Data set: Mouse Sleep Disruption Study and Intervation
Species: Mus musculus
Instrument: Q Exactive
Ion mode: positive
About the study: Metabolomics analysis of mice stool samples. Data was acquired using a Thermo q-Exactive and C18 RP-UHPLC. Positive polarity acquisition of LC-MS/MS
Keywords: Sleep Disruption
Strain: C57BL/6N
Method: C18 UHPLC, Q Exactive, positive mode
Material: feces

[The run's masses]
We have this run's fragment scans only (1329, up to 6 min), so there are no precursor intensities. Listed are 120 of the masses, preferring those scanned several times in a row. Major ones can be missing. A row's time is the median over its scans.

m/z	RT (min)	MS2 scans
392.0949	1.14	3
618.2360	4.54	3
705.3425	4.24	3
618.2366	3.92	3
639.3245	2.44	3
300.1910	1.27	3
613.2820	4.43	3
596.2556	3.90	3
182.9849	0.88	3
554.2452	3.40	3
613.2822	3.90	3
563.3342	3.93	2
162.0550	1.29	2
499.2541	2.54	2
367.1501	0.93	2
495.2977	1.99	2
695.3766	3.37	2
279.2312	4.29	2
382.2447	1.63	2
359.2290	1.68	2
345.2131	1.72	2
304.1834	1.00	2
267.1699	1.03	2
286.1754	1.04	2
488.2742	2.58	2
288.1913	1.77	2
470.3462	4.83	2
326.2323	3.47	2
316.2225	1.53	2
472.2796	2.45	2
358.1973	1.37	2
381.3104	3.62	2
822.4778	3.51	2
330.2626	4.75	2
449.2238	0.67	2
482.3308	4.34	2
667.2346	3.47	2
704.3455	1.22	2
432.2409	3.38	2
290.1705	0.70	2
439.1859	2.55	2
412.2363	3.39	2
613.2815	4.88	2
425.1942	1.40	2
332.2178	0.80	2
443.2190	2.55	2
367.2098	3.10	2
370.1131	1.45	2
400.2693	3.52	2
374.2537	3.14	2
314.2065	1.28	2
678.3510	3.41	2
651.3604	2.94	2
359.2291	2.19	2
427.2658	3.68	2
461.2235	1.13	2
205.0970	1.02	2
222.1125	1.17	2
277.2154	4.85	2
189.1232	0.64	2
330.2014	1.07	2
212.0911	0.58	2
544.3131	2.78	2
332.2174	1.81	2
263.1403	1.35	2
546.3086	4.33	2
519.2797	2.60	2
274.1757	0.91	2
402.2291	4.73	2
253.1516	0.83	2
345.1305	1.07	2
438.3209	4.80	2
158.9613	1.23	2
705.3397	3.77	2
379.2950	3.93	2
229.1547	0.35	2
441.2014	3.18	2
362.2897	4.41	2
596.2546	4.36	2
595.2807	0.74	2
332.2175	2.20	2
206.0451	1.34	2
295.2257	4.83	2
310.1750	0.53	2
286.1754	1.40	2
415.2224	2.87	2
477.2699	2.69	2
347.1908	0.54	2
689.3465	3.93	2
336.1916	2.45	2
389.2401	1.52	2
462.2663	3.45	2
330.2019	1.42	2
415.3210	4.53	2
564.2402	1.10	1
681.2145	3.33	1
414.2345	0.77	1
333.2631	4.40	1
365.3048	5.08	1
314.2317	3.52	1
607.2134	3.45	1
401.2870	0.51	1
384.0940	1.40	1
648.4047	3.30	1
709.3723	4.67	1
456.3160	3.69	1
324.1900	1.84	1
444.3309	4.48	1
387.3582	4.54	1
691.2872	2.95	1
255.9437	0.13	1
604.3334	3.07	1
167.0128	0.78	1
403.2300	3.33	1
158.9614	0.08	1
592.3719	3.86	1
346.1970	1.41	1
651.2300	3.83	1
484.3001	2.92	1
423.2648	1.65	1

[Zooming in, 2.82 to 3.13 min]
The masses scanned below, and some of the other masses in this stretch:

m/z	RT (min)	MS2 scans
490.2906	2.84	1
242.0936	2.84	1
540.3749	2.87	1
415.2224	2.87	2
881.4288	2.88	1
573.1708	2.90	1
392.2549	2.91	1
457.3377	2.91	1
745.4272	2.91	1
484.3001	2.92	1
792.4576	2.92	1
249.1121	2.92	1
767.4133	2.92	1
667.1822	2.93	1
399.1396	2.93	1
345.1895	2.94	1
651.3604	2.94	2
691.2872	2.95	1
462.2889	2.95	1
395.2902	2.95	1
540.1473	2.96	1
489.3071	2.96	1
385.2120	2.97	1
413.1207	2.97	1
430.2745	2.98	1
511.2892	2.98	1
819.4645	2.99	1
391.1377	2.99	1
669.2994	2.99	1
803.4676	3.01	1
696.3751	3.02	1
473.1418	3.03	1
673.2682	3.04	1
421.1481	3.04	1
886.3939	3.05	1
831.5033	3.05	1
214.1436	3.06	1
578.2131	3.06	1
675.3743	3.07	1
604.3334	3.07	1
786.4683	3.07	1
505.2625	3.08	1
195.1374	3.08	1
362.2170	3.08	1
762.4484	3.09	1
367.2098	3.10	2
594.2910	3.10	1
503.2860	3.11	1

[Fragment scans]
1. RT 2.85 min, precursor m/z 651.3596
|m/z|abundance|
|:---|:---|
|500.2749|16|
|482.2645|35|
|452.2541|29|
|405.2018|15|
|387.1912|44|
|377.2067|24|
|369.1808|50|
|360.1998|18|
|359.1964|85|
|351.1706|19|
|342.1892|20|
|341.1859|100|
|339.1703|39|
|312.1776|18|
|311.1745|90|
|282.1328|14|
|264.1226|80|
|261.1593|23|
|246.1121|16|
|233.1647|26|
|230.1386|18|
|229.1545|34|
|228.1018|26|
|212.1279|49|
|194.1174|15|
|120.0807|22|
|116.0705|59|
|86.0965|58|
Best ion formula, uncertain: C32H51N4O10+. Confidence 0.64.
Peak formulas, by exact mass: 86.0965: C5H12N+; 116.0705: C5H10NO2+; 120.0807: C8H10N+; 194.1174: C11H16NO2+; 212.1279: C11H18NO3+; 228.1018: C14H14NO2+; 229.1545: C11H21N2O3+; 230.1386: C11H20NO4+; 233.1647: C14H21N2O+; 246.1121: C14H16NO3+; 261.1593: C15H21N2O2+; 264.1226: C14H18NO4+; 282.1328: C14H20NO5+; 311.1745: C19H23N2O2+; 339.1703: C20H23N2O3+; 341.1859: C20H25N2O3+; 351.1706: C21H23N2O3+; 359.1964: C20H27N2O4+; 369.1808: C21H25N2O4+; 377.2067: C20H29N2O5+; 387.1912: C21H27N2O5+; 405.2018: C21H29N2O6+; 500.2749: C27H38N3O6+

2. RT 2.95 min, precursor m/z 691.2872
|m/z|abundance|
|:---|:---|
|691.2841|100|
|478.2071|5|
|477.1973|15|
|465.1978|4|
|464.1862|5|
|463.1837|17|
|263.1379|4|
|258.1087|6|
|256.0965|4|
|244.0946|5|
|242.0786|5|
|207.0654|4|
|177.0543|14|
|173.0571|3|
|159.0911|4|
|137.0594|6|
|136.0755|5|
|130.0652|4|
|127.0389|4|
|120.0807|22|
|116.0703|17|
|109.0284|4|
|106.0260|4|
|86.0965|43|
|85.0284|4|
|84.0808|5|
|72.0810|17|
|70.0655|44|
By mass alone: 159.0911 C10H11N2+, 130.0652 C9H8N+, 120.0807 C8H10N+, 116.0703 C5H10NO2+, 86.0965 C5H12N+, 85.0284 C4H5O2+, 84.0808 C5H10N+, 72.0810 C4H10N+, 70.0655 C4H8N+. Often a marker: 120.0807 (phenylalanine immonium), 86.0965 (leucine or isoleucine immonium), 70.0655 (proline immonium); isomers are possible.

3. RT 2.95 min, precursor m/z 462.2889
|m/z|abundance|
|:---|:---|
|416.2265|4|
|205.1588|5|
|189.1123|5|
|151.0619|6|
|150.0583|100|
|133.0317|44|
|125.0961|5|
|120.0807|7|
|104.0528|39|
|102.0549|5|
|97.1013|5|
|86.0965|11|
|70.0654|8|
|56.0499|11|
Best ion formula, uncertain: C23H44NO6S+. Confidence 0.72.
Peak formulas, by exact mass: 56.0499: C3H6N+; 70.0654: C4H8N+; 86.0965: C5H12N+; 97.1013: C7H13+; 102.0549: C4H8NO2+; 104.0528: C4H10NS+; 120.0807: C8H10N+; 125.0961: C8H13O+; 133.0317: C5H9O2S+; 150.0583: C5H12NO2S+; 189.1123: C9H17O4+; 205.1588: C14H21O+

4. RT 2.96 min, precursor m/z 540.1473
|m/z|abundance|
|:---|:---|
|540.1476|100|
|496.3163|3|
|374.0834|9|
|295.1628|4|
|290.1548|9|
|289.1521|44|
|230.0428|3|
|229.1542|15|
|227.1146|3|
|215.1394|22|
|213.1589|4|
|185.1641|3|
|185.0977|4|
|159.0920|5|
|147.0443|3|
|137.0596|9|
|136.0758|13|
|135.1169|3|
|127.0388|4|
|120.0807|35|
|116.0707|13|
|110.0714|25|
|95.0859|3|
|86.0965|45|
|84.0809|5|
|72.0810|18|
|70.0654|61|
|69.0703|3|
By mass alone: 135.1169 C10H15+, 120.0807 C8H10N+, 116.0707 C5H10NO2+, 95.0859 C7H11+, 86.0965 C5H12N+, 84.0809 C5H10N+, 72.0810 C4H10N+, 70.0654 C4H8N+, 69.0703 C5H9+. Often a marker: 120.0807 (phenylalanine immonium), 86.0965 (leucine or isoleucine immonium), 70.0654 (proline immonium); isomers are possible.

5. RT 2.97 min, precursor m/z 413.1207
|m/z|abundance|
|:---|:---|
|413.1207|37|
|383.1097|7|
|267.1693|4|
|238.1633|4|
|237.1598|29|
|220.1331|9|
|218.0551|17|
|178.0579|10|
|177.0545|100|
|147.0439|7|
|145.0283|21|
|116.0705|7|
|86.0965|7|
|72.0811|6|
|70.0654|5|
Ion C20H22NaO8+, likely [M+Na]+ of C20H22O8; structure open. Confidence 0.77.
Peak formulas, by exact mass: 145.0283: C9H5O2+; 147.0439: C9H7O2+; 177.0545: C10H9O3+; 218.0551: C10H11NaO4+•; 383.1097: C19H20NaO7+; 413.1207: precursor

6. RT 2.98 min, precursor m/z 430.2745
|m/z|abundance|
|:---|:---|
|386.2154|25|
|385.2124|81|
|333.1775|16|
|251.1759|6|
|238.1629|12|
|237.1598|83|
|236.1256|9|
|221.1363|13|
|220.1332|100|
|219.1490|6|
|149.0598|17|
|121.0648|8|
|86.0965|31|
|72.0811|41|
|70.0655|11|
By mass alone: 86.0965 C5H12N+, 72.0811 C4H10N+, 70.0655 C4H8N+. Often a marker: 86.0965 (leucine or isoleucine immonium); isomers are possible.

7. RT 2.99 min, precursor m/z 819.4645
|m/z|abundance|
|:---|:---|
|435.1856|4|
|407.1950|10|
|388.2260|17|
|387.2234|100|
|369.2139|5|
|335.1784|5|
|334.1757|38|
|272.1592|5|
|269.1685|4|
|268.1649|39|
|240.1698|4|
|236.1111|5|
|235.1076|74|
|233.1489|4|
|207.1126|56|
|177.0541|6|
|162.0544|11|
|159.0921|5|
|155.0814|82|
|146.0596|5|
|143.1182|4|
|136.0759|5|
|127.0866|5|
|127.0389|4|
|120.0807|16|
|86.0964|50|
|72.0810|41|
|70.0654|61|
By mass alone: 120.0807 C8H10N+, 86.0964 C5H12N+, 72.0810 C4H10N+, 70.0654 C4H8N+. Often a marker: 120.0807 (phenylalanine immonium), 86.0964 (leucine or isoleucine immonium), 70.0654 (proline immonium); isomers are possible.

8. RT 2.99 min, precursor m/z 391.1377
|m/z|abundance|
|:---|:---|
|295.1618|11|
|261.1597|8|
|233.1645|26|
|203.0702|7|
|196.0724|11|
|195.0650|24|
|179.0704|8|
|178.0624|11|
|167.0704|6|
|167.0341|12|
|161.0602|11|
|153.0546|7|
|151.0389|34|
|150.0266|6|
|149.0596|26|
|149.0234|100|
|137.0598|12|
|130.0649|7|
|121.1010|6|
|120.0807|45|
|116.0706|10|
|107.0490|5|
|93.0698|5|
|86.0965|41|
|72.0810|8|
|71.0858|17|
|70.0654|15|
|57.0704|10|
Elutes with scan 5, and the two masses fit one molecule, C20H22O8, as [M+Na]+ there and [M+H]+ here. From this scan alone: By mass alone: 130.0649 C9H8N+, 121.1010 C9H13+, 120.0807 C8H10N+, 116.0706 C5H10NO2+, 93.0698 C7H9+, 86.0965 C5H12N+, 72.0810 C4H10N+, 71.0858 C5H11+, 70.0654 C4H8N+, 57.0704 C4H9+. Often a marker: 120.0807 (phenylalanine immonium), 86.0965 (leucine or isoleucine immonium); isomers are possible.

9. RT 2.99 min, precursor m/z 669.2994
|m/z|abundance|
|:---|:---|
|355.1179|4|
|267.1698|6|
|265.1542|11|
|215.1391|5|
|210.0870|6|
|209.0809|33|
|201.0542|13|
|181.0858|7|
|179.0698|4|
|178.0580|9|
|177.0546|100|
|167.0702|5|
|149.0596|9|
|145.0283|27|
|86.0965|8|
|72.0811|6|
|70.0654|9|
Best ion formula, uncertain: C35H45N2O11+. A better scan would help confirm this. Confidence 0.74.
Peak formulas, by exact mass: 70.0654: C4H8N+; 72.0811: C4H10N+; 86.0965: C5H12N+; 145.0283: C9H5O2+; 149.0596: C9H9O2+; 167.0702: C9H11O3+; 177.0546: C10H9O3+; 179.0698: C10H11O3+; 181.0858: C10H13O3+; 201.0542: C12H9O3+; 209.0809: C11H13O4+; 215.1391: C10H19N2O3+; 265.1542: C14H21N2O3+; 267.1698: C14H23N2O3+; 355.1179: C20H19O6+

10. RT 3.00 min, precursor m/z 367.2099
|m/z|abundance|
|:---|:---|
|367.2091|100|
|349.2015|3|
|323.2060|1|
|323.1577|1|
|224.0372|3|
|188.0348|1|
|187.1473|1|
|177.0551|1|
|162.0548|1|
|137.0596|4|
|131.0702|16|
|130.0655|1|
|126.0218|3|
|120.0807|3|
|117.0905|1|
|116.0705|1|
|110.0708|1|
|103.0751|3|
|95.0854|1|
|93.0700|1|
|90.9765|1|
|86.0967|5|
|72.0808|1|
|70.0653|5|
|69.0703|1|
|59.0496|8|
Losses from the precursor: H2O to 349.2015. By mass alone: 130.0655 C9H8N+, 120.0807 C8H10N+, 116.0705 C5H10NO2+, 93.0700 C7H9+, 86.0967 C5H12N+, 72.0808 C4H10N+, 70.0653 C4H8N+, 59.0496 C3H7O+. Often a marker: 120.0807 (phenylalanine immonium), 86.0967 (leucine or isoleucine immonium), 70.0653 (proline immonium); isomers are possible.

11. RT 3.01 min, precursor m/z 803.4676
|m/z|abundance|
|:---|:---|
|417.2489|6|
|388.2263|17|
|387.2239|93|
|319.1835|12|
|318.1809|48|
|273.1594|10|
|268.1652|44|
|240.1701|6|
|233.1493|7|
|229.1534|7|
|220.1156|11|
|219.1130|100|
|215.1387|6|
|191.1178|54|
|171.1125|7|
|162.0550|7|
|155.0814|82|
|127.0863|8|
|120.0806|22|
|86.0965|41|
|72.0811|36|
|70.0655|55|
By mass alone: 120.0806 C8H10N+, 86.0965 C5H12N+, 72.0811 C4H10N+, 70.0655 C4H8N+. Often a marker: 120.0806 (phenylalanine immonium), 86.0965 (leucine or isoleucine immonium), 70.0655 (proline immonium); isomers are possible.

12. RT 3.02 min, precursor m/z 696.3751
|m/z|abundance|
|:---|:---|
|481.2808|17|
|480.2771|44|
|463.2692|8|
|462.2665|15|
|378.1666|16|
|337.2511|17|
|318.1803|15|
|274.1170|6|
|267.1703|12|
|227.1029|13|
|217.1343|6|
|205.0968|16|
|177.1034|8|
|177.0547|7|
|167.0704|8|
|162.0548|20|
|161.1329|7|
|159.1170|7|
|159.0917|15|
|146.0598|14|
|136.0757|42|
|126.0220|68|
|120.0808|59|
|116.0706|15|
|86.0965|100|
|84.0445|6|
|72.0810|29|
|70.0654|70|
By mass alone: 161.1329 C12H17+, 159.1170 C12H15+, 159.0917 C10H11N2+, 120.0808 C8H10N+, 116.0706 C5H10NO2+, 86.0965 C5H12N+, 84.0445 C4H6NO+, 72.0810 C4H10N+, 70.0654 C4H8N+. Often a marker: 159.0917 (tryptophan immonium), 120.0808 (phenylalanine immonium), 86.0965 (leucine or isoleucine immonium); isomers are possible.

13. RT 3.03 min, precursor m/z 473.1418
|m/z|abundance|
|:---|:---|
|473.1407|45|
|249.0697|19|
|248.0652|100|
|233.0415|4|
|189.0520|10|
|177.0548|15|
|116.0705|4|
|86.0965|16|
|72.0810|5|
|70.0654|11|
By mass alone: 86.0965 C5H12N+, 70.0654 C4H8N+. Often a marker: 86.0965 (leucine or isoleucine immonium); isomers are possible.

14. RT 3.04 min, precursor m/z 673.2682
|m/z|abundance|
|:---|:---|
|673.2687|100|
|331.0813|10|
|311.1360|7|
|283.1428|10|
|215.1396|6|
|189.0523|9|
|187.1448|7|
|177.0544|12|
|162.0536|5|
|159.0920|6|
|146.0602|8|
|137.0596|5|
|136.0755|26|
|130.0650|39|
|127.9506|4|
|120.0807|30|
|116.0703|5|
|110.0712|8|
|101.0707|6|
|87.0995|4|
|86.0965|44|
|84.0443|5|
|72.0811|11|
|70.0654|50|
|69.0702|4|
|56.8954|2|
By mass alone: 130.0650 C9H8N+, 120.0807 C8H10N+, 116.0703 C5H10NO2+, 101.0707 C4H9N2O+, 86.0965 C5H12N+, 84.0443 C4H6NO+, 72.0811 C4H10N+, 70.0654 C4H8N+, 69.0702 C5H9+. Often a marker: 130.0650 (indole methylene), 120.0807 (phenylalanine immonium), 86.0965 (leucine or isoleucine immonium); isomers are possible.

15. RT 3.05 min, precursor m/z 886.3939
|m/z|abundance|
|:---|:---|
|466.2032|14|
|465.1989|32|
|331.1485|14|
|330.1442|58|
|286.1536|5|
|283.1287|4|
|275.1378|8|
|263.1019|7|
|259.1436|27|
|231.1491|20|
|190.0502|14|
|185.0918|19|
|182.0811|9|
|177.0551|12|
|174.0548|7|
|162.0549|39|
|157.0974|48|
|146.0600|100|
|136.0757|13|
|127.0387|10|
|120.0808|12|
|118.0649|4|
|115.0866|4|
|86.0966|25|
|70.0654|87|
By mass alone: 120.0808 C8H10N+, 86.0966 C5H12N+, 70.0654 C4H8N+. Often a marker: 86.0966 (leucine or isoleucine immonium), 70.0654 (proline immonium); isomers are possible.

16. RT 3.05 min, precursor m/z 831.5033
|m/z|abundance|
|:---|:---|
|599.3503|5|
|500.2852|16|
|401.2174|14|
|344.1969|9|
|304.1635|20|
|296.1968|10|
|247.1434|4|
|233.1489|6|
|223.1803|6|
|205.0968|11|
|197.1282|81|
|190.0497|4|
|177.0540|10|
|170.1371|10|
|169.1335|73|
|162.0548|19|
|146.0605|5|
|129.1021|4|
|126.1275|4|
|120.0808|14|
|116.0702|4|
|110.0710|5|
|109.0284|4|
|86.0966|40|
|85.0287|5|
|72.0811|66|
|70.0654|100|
By mass alone: 120.0808 C8H10N+, 86.0966 C5H12N+, 85.0287 C4H5O2+, 72.0811 C4H10N+, 70.0654 C4H8N+. Often a marker: 86.0966 (leucine or isoleucine immonium), 70.0654 (proline immonium); isomers are possible.

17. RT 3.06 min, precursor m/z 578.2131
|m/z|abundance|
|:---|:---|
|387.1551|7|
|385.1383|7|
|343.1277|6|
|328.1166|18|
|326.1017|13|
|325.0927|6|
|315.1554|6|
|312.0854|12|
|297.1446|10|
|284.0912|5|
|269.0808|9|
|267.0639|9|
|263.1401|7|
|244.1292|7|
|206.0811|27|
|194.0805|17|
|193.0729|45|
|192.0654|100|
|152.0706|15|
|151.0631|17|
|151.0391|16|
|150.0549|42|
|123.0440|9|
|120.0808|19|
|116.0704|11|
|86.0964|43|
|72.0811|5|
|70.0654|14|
Tentatively CC(=O)NCCc1ccc2c(c1)OC(c1ccc3c(c1)OC(NC(C)=O)C(c1ccc(O)c(O)c1)O3)C(NC(C)=O)O2 or a related isomer (C30H31N3O9, [M+H]+). Confidence 0.51.
Peak formulas, by exact mass: 70.0654: C4H8N+; 72.0811: C4H10N+; 86.0964: C5H12N+; 116.0704: C5H10NO2+; 120.0808: C8H10N+; 123.0440: C7H7O2+; 150.0549: C8H8NO2+; 151.0391: C8H7O3+; 151.0631: C8H9NO2+•; 152.0706: C8H10NO2+; 192.0654: C10H10NO3+; 193.0729: C10H11NO3+•; 194.0805: C10H12NO3+; 206.0811: C11H12NO3+; 244.1292: C10H18N3O4+; 263.1401: C14H19N2O3+; 269.0808: C16H13O4+; 284.0912: C16H14NO4+; 297.1446: C14H21N2O5+; 312.0854: C17H14NO5+; 315.1554: C14H23N2O6+; 325.0927: C15H17O8+; 326.1017: C18H16NO5+; 328.1166: C18H18NO5+; 343.1277: C18H19N2O5+; 385.1383: C20H21N2O6+; 387.1551: C20H23N2O6+
Chance of each structure for C30H31N3O9 [M+H]+: CC(=O)NCCc1ccc2c(c1)OC(NC(C)=O)C(c1ccc3c(c1)OC(NC(C)=O)C(c1ccc(O)c(O)c1)O3)O2, p=11%; CC(=O)NCCc1ccc2c(c1)OC(c1ccc3c(c1)OC(NC(C)=O)C(c1ccc(O)c(O)c1)O3)C(NC(C)=O)O2, p=11%; CC(=O)NCCc1ccc2c(c1)OC(c1ccc3c(c1)OC(c1ccc(O)c(O)c1)C(NC(C)=O)O3)C(NC(C)=O)O2, p=11%; CC(=O)NCCc1ccc2c(c1)OC(NC(C)=O)C(c1ccc3c(c1)OC(c1ccc(O)c(O)c1)C(NC(C)=O)O3)O2, p=10%; none of these, p=57%

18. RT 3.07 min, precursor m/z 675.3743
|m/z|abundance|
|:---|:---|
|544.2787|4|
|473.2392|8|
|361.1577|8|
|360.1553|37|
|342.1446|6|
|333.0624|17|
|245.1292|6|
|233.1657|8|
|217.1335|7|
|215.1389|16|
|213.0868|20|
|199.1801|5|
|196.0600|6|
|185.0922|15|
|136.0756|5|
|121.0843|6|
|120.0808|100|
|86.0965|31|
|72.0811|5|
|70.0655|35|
Ion C33H51N6O9+, likely [M+H]+ of C33H50N6O9; structure open. A better scan would help confirm this. Confidence 0.74.
Peak formulas, by exact mass: 70.0655: C4H8N+; 72.0811: C4H10N+; 86.0965: C5H12N+; 120.0808: C8H10N+; 136.0756: C8H10NO+; 185.0922: C8H13N2O3+; 196.0600: C9H10NO4+; 199.1801: C11H23N2O+; 215.1389: C10H19N2O3+; 217.1335: C13H17N2O+; 233.1657: C14H21N2O+; 245.1292: C14H17N2O2+; 342.1446: C18H20N3O4+; 360.1553: C18H22N3O5+; 473.2392: C24H33N4O6+

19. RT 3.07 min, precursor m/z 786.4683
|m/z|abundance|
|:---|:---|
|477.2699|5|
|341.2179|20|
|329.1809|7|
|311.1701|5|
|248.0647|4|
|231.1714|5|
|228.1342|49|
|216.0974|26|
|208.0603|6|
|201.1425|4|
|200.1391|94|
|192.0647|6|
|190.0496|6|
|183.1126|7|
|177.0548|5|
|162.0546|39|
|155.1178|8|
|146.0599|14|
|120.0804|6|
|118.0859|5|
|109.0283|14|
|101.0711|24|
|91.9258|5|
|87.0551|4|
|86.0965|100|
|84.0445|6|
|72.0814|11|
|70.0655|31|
Ion C35H64N9O11+, likely [M+H]+ of C35H63N9O11; structure open. Confidence 0.88. Class: Carboxylic acids and derivatives.
Peak formulas, by exact mass: 70.0655: C4H8N+; 72.0814: C4H10N+; 84.0445: C4H6NO+; 86.0965: C5H12N+; 87.0551: C3H7N2O+; 101.0711: C4H9N2O+; 109.0283: C6H5O2+; 118.0859: C5H12NO2+; 120.0804: C8H10N+; 146.0599: C9H8NO+; 155.1178: C8H15N2O+; 162.0546: C9H8NO2+; 177.0548: C10H9O3+; 183.1126: C9H15N2O2+; 190.0496: C10H8NO3+; 192.0647: C10H10NO3+; 200.1391: C9H18N3O2+; 216.0974: C8H14N3O4+; 228.1342: C10H18N3O3+; 231.1714: C11H23N2O3+

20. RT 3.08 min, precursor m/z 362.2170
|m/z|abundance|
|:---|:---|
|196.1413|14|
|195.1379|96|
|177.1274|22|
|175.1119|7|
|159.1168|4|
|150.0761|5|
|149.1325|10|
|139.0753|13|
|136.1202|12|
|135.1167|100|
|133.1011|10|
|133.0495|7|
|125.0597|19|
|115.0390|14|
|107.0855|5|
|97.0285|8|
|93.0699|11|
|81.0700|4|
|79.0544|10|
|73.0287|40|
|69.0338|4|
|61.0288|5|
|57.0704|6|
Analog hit: 2-[2-[(Z)-pent-2-enyl]-3-[3,4,5-trihydroxy-6-(hydroxymethyl)oxan-2-yl]oxycyclopentyl]acetic acid | CCC=CCC1C(CC(=O)O)CCC1OC1OC(CO)C(O)C(O)C1O | [M+NH4]+ | delta -30.0106 | -CH2O. Likely C17H28O7, observed as [M+NH4]+. The link is tentative.
Peak formulas, by exact mass: 57.0704: C4H9+; 61.0288: C2H5O2+; 69.0338: C4H5O+; 79.0544: C6H7+; 81.0700: C6H9+; 93.0699: C7H9+; 97.0285: C5H5O2+; 107.0855: C8H11+; 115.0390: C5H7O3+; 125.0597: C7H9O2+; 133.1011: C10H13+; 135.1167: C10H15+; 139.0753: C8H11O2+; 149.1325: C11H17+; 159.1168: C12H15+; 177.1274: C12H17O+; 195.1379: C12H19O2+

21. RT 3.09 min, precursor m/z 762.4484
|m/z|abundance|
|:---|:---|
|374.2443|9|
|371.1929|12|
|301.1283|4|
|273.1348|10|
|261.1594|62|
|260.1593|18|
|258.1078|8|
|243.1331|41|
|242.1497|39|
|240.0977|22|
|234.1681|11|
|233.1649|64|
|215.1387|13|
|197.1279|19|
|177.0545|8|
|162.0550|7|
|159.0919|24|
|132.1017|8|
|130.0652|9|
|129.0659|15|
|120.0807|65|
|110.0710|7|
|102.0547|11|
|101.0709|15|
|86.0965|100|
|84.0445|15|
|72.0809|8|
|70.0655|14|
By mass alone: 130.0652 C9H8N+, 120.0807 C8H10N+, 102.0547 C4H8NO2+, 101.0709 C4H9N2O+, 86.0965 C5H12N+, 84.0445 C4H6NO+, 72.0809 C4H10N+, 70.0655 C4H8N+. Often a marker: 120.0807 (phenylalanine immonium), 86.0965 (leucine or isoleucine immonium), 84.0445 (glutamate or glutamine fragment); isomers are possible.

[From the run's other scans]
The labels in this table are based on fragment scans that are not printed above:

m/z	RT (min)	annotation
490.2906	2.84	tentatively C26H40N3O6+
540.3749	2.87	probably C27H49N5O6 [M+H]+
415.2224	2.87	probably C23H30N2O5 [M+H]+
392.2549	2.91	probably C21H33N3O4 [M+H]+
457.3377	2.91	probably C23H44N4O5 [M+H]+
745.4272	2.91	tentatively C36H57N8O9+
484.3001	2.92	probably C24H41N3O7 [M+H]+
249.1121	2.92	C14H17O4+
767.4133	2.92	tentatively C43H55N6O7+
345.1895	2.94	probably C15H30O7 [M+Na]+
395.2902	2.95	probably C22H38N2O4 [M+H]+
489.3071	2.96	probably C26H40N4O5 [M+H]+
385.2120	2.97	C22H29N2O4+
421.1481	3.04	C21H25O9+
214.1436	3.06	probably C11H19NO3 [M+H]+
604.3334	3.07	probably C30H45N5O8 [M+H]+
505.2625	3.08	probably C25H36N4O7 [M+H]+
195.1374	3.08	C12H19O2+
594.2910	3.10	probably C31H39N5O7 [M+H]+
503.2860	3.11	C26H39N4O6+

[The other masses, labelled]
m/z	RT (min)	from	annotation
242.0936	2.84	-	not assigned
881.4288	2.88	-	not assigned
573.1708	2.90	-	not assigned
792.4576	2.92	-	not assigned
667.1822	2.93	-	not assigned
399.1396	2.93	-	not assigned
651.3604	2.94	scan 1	tentatively C32H51N4O10+
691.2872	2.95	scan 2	not assigned
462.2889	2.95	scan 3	tentatively C23H44NO6S+
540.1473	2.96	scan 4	not assigned
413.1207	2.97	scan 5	probably C20H22O8 [M+Na]+
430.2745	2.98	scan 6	not assigned
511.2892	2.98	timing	probably [M+Na]+ of the molecule that gives 489.3071 (C26H40N4O5)
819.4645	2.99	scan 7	not assigned
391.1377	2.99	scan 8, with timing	probably [M+H]+ of the molecule that gives 413.1207 (C20H22O8)
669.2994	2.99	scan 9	tentatively C35H45N2O11+
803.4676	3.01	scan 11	not assigned
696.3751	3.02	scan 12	not assigned
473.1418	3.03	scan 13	not assigned
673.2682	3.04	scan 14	not assigned
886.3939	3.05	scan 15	not assigned
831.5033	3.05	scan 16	not assigned
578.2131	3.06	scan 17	tentatively CC(=O)NCCc1ccc2c(c1)OC(c1ccc3c(c1)OC(NC(C)=O)C(c1ccc(O)c(O)c1)O3)C(NC(C)=O)O2 or an isomer, C30H31N3O9 [M+H]+
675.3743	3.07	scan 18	probably C33H50N6O9 [M+H]+
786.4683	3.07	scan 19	probably C35H63N9O11 [M+H]+
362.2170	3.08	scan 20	probably C17H28O7 [M+NH4]+
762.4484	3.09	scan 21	not assigned
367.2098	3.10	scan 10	not assigned

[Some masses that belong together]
- At 2.96 min, 2 masses probably come from one molecule, C26H40N4O5: 489.3071 [M+H]+ and 511.2892 [M+Na]+.
- At 2.97 min, 2 masses probably come from one molecule, C20H22O8: 413.1207 [M+Na]+ and 391.1377 [M+H]+.